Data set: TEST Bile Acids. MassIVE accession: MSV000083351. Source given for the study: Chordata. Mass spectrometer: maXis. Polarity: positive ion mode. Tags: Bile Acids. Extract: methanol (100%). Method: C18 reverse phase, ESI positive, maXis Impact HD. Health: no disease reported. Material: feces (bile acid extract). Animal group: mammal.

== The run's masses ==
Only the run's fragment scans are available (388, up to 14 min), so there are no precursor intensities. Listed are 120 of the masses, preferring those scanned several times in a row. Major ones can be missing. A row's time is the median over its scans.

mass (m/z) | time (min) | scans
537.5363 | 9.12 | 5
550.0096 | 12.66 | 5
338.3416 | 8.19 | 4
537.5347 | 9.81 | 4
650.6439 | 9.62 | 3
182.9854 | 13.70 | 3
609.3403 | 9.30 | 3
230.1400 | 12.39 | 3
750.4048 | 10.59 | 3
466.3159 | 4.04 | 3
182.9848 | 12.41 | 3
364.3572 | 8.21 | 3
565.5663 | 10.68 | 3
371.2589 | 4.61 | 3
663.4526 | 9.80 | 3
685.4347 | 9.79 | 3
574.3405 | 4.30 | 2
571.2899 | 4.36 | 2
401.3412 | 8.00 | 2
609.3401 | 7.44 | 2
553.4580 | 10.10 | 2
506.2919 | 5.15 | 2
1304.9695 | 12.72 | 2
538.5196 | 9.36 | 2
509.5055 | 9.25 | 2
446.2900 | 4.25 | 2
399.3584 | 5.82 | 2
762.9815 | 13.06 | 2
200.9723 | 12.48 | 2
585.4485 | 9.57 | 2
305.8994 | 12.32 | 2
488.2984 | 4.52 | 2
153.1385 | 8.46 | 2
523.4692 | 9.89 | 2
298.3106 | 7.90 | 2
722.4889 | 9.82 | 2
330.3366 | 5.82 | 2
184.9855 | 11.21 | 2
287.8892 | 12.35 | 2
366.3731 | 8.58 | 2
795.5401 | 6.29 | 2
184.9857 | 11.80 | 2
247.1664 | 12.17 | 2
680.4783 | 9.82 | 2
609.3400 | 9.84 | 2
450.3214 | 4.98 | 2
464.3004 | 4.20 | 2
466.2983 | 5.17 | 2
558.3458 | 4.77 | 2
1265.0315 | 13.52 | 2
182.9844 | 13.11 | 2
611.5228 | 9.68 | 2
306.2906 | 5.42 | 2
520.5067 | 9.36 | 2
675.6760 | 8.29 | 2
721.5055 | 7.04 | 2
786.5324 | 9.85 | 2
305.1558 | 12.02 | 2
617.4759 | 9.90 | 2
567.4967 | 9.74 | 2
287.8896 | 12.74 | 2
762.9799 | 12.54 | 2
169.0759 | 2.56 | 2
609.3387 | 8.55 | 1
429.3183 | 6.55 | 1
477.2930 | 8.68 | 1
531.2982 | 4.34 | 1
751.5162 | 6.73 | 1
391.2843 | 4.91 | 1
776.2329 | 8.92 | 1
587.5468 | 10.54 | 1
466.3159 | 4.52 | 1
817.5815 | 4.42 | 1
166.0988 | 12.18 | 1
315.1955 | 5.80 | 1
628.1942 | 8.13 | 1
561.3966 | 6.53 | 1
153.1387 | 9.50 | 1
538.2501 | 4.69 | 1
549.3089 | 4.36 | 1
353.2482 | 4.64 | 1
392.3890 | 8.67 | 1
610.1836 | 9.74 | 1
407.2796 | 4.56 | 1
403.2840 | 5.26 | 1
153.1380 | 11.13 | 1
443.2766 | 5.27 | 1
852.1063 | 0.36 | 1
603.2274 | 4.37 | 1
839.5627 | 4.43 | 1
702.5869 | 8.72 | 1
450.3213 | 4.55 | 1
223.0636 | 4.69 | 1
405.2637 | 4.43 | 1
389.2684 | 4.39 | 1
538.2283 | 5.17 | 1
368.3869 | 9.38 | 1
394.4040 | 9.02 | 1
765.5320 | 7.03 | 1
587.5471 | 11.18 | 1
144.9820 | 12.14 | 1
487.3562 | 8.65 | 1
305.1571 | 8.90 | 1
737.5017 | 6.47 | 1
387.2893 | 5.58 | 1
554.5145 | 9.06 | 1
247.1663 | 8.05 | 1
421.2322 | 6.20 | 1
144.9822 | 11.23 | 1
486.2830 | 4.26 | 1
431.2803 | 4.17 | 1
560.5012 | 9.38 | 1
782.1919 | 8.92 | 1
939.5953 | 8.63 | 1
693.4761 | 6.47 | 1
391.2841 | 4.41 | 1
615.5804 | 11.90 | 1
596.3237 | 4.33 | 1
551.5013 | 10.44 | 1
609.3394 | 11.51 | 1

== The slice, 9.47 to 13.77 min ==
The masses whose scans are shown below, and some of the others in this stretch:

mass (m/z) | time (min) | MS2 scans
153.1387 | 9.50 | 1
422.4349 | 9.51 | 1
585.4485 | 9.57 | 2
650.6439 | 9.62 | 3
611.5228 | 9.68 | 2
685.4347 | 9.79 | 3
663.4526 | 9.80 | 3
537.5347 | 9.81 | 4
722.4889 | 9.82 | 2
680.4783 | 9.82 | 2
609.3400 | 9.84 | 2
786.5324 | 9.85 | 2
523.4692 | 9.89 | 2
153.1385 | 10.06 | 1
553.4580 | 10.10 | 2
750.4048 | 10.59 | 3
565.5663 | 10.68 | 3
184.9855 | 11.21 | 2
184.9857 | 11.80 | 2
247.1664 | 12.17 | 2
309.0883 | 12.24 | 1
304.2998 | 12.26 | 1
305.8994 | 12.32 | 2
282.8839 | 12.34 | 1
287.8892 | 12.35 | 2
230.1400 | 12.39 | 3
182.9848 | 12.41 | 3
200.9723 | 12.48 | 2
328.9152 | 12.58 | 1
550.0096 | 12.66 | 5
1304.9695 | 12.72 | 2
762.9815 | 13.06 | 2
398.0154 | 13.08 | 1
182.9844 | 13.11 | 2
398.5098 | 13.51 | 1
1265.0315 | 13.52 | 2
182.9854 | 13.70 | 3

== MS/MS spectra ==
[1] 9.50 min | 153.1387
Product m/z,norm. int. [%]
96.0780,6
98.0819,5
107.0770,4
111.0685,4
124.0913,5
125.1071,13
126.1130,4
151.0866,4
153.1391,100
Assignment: Ion formula C9H17N2+; adduct and structure open.

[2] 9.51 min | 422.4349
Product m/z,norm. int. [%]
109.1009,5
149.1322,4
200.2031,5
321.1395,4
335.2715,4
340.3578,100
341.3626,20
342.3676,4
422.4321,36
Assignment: Best ion formula, uncertain: C28H56NO+. Estimated probability 0.87. Likely class: Fatty Acyls.
Peak formulas, by exact mass:
  109.1009 C8H13+
  149.1322 C11H17+
  340.3578 C22H46NO+
  422.4321 precursor
Chance of each structure for C28H55NO [M+H]+:
  N-cyclohexyldocosanamide, CCCCCCCCCCCCCCCCCCCCCC(=O)NC1CCCCC1, p=0.15
  other, p=0.85

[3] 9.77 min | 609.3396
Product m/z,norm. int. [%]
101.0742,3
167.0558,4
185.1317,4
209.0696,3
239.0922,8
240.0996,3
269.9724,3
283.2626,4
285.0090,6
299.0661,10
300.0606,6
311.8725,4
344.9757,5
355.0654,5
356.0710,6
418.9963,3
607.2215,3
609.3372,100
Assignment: Likely siloxane background ion. This scan alone may not settle the call. Estimated probability 0.93.

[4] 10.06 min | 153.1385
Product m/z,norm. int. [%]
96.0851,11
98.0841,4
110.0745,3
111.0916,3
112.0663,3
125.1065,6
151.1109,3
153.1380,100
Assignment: Best ion formula, uncertain: C9H17N2+. This scan alone may not settle the call.

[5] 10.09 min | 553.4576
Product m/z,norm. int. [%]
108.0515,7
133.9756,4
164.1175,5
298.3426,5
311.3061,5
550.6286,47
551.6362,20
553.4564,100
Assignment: Best ion formula, uncertain: C35H62NaO3+. This ion alone may not settle the call.

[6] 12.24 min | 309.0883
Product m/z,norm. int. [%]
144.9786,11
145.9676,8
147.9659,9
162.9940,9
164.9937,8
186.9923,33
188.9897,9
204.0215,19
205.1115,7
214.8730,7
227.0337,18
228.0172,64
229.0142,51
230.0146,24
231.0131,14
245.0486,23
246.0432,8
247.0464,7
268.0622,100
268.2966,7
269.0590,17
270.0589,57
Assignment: Likely metal adduct ion. Estimated probability 0.56.

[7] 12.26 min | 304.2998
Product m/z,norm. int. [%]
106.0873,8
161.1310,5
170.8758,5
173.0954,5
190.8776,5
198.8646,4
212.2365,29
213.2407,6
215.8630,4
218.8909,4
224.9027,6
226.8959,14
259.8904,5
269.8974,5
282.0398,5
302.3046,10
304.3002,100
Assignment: Ion formula C21H38N+; adduct and structure open.

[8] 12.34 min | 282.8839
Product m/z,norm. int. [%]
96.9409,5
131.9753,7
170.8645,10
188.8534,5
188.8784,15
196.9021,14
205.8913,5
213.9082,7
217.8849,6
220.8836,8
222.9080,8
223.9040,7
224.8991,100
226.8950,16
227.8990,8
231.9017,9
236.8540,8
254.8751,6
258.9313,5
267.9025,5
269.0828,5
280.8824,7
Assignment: Likely inorganic or metal-containing ion. Estimated probability 0.65.

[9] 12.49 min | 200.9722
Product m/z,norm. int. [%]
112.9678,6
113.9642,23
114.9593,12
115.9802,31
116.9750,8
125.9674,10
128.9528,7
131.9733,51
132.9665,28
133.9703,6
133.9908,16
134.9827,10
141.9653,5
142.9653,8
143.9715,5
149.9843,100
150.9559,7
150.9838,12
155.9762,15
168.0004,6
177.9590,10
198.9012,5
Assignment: Likely inorganic or metal-containing ion. Estimated probability 0.80.

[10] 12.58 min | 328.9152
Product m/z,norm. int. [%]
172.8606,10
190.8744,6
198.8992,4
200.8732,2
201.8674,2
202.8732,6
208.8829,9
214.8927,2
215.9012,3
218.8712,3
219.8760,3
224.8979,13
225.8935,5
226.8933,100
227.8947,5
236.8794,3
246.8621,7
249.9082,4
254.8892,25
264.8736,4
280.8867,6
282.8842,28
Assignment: Likely inorganic or metal-containing ion. Estimated probability 0.80.

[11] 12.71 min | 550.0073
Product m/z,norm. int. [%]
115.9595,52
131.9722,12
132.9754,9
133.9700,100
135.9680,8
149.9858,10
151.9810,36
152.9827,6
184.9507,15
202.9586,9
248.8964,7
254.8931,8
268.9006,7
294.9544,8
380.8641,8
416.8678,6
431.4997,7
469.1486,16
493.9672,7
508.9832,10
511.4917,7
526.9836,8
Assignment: Likely inorganic or metal-containing ion. Estimated probability 0.65.

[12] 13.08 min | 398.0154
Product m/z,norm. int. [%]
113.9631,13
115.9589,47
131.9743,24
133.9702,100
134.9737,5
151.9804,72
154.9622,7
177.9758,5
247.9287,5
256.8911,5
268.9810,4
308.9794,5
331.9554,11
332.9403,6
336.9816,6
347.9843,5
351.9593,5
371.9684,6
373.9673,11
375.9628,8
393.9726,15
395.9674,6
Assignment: Likely inorganic or metal-containing ion. Estimated probability 0.80.

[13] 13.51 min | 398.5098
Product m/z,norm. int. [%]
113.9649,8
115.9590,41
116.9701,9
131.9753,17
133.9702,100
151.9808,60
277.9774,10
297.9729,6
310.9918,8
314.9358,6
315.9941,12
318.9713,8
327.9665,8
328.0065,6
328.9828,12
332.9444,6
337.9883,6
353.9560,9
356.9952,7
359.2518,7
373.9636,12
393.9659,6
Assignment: Likely inorganic or metal-containing ion. Estimated probability 0.65.

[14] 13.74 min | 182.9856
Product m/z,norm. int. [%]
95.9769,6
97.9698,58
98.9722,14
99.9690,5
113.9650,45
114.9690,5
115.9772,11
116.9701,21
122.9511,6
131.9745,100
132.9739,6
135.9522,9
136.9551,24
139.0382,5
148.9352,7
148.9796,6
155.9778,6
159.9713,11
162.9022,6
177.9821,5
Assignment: Likely inorganic or metal-containing ion. Estimated probability 0.80.

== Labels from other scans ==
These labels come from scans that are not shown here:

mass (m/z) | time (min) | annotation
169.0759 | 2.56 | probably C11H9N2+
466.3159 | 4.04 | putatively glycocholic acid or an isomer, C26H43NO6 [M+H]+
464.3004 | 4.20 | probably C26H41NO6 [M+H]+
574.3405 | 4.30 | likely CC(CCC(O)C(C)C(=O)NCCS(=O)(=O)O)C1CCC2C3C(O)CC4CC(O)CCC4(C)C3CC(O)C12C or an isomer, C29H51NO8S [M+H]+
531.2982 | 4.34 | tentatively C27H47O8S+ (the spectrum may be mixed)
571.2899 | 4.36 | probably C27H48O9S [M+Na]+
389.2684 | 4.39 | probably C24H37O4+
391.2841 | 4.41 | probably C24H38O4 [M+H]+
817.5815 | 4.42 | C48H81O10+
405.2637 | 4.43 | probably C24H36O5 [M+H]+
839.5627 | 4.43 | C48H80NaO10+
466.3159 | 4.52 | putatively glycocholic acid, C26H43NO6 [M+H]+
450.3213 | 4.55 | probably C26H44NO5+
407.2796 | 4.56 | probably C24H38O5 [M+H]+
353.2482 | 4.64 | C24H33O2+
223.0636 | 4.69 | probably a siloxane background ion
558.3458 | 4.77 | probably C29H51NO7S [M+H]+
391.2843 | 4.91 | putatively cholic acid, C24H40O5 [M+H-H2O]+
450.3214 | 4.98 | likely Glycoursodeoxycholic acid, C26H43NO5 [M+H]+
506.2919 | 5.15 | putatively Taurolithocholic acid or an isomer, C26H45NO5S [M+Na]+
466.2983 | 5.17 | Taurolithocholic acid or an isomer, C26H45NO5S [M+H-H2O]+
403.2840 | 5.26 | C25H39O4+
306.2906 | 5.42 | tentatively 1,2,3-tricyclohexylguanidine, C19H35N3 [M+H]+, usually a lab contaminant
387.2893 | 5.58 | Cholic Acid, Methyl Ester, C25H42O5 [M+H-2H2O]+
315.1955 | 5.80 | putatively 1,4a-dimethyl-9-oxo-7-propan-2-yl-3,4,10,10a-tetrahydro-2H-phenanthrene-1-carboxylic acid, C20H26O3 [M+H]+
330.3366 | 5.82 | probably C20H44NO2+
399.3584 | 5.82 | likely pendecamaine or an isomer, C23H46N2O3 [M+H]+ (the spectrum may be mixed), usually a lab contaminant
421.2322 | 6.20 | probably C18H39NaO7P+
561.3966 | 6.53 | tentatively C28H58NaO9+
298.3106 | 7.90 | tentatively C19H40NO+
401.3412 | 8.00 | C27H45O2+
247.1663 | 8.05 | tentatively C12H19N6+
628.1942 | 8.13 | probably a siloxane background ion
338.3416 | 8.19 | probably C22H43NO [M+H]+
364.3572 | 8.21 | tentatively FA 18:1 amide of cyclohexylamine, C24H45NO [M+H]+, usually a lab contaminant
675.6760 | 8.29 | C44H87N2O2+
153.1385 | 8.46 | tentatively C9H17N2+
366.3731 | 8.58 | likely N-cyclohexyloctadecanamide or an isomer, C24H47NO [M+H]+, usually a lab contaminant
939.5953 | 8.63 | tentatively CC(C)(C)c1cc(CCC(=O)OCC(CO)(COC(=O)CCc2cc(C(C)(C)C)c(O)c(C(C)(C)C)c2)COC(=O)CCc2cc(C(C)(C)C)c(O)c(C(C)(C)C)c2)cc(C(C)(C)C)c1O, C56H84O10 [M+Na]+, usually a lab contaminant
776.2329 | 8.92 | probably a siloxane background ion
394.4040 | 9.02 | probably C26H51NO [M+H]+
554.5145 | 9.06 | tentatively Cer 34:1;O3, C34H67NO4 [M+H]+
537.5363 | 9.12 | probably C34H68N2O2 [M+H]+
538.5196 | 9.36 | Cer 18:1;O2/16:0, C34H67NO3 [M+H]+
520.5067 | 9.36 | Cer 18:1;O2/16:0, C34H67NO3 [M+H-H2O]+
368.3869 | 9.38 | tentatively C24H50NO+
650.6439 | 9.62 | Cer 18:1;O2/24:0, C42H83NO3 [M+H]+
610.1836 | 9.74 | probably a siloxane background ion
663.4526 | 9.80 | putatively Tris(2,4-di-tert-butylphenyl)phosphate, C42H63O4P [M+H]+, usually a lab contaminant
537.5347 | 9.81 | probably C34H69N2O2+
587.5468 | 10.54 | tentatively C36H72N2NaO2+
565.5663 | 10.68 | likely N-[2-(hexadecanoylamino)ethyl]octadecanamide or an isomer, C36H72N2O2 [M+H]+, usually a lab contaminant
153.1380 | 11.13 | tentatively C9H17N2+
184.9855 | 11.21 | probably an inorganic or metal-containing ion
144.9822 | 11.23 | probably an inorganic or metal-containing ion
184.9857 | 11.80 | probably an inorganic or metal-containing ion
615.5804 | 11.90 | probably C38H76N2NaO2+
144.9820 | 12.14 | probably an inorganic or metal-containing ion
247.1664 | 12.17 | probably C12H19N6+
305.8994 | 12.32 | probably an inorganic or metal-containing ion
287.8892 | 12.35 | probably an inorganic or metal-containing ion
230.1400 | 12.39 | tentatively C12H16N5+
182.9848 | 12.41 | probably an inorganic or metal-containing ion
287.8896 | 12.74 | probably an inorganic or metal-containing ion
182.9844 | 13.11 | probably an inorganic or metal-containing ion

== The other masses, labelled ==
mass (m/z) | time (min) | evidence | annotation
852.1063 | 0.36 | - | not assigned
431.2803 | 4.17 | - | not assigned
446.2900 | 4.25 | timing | probably [M+H-H2O]+ of the molecule that gives 464.3004 (C26H41NO6)
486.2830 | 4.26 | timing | probably [M+Na]+ of the molecule that gives 464.3004 (C26H41NO6)
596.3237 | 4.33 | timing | probably [M+Na]+ of the molecule that gives 574.3405 (C29H51NO8S)
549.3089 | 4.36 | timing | probably [M+H]+ of the molecule that gives 571.2899 (C27H48O9S)
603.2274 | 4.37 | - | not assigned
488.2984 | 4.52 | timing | probably [M+Na]+ of the molecule that gives 466.3159 (putatively glycocholic acid)
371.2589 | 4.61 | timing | probably [M+H-2H2O]+ of the molecule that gives 407.2796 (C24H38O5)
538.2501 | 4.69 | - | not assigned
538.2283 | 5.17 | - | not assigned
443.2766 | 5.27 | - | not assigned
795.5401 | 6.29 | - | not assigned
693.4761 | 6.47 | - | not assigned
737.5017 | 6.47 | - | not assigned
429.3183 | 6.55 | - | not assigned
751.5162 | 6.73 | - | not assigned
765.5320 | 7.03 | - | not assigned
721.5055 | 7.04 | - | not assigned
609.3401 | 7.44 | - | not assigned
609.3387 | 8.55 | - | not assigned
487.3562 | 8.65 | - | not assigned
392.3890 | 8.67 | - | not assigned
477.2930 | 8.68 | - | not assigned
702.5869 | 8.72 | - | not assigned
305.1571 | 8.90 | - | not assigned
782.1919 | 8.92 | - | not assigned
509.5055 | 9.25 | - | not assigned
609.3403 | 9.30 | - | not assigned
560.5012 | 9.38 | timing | probably [M+Na]+ of the molecule that gives 538.5196 (Cer 18:1;O2/16:0)
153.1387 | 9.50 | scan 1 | probably C9H17N2+
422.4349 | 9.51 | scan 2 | tentatively C28H56NO+
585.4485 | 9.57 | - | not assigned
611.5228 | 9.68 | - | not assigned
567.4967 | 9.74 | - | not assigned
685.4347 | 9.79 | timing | probably [M+Na]+ of the molecule that gives 663.4526 (putatively Tris(2,4-di-tert-butylphenyl)phosphate), usually a lab contaminant
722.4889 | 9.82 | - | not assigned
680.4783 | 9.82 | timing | probably [M+NH4]+ of the molecule that gives 663.4526 (putatively Tris(2,4-di-tert-butylphenyl)phosphate), usually a lab contaminant
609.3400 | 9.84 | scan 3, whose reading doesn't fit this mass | not assigned
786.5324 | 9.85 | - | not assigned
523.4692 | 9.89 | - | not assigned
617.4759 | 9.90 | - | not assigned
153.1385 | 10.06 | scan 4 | tentatively C9H17N2+
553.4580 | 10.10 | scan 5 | tentatively C35H62NaO3+
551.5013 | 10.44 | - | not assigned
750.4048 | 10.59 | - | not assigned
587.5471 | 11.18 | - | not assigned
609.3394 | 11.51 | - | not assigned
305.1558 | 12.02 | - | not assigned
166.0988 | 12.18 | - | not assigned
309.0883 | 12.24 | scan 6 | probably a metal adduct ion
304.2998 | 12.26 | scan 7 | probably C21H38N+
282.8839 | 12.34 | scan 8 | probably an inorganic or metal-containing ion
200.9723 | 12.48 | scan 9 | probably an inorganic or metal-containing ion
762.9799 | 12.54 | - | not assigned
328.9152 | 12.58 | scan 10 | probably an inorganic or metal-containing ion
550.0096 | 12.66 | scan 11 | probably an inorganic or metal-containing ion
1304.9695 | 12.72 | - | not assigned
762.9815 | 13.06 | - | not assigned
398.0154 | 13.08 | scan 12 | probably an inorganic or metal-containing ion
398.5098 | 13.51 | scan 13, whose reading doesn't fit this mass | not assigned
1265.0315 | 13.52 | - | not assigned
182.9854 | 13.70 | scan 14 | probably an inorganic or metal-containing ion

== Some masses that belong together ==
- At 4.20 min, 3 masses probably come from one molecule, C26H41NO6: 464.3004 [M+H]+, 486.2830 [M+Na]+ and 446.2900 [M+H-H2O]+.
- At 4.30 min, 2 masses probably come from one molecule, likely CC(CCC(O)C(C)C(=O)NCCS(=O)(=O)O)C1CCC2C3C(O)CC4CC(O)CCC4(C)C3CC(O)C12C or an isomer (C29H51NO8S): 574.3405 [M+H]+ and 596.3237 [M+Na]+.
- At 4.36 min, 2 masses probably come from one molecule, C27H48O9S: 571.2899 [M+Na]+ and 549.3089 [M+H]+.
- At 4.52 min, 2 masses probably come from one molecule, putatively glycocholic acid (C26H43NO6): 466.3159 [M+H]+ and 488.2984 [M+Na]+.
- At 4.56 min, 2 masses probably come from one molecule, C24H38O5: 407.2796 [M+H]+ and 371.2589 [M+H-2H2O]+.
- At 9.36 min, 2 masses probably come from one molecule, Cer 18:1;O2/16:0 (C34H67NO3): 538.5196 [M+H]+ and 560.5012 [M+Na]+.
- At 9.80 min, 3 masses probably come from one molecule, putatively Tris(2,4-di-tert-butylphenyl)phosphate (C42H63O4P), usually a lab contaminant: 663.4526 [M+H]+, 685.4347 [M+Na]+ and 680.4783 [M+NH4]+.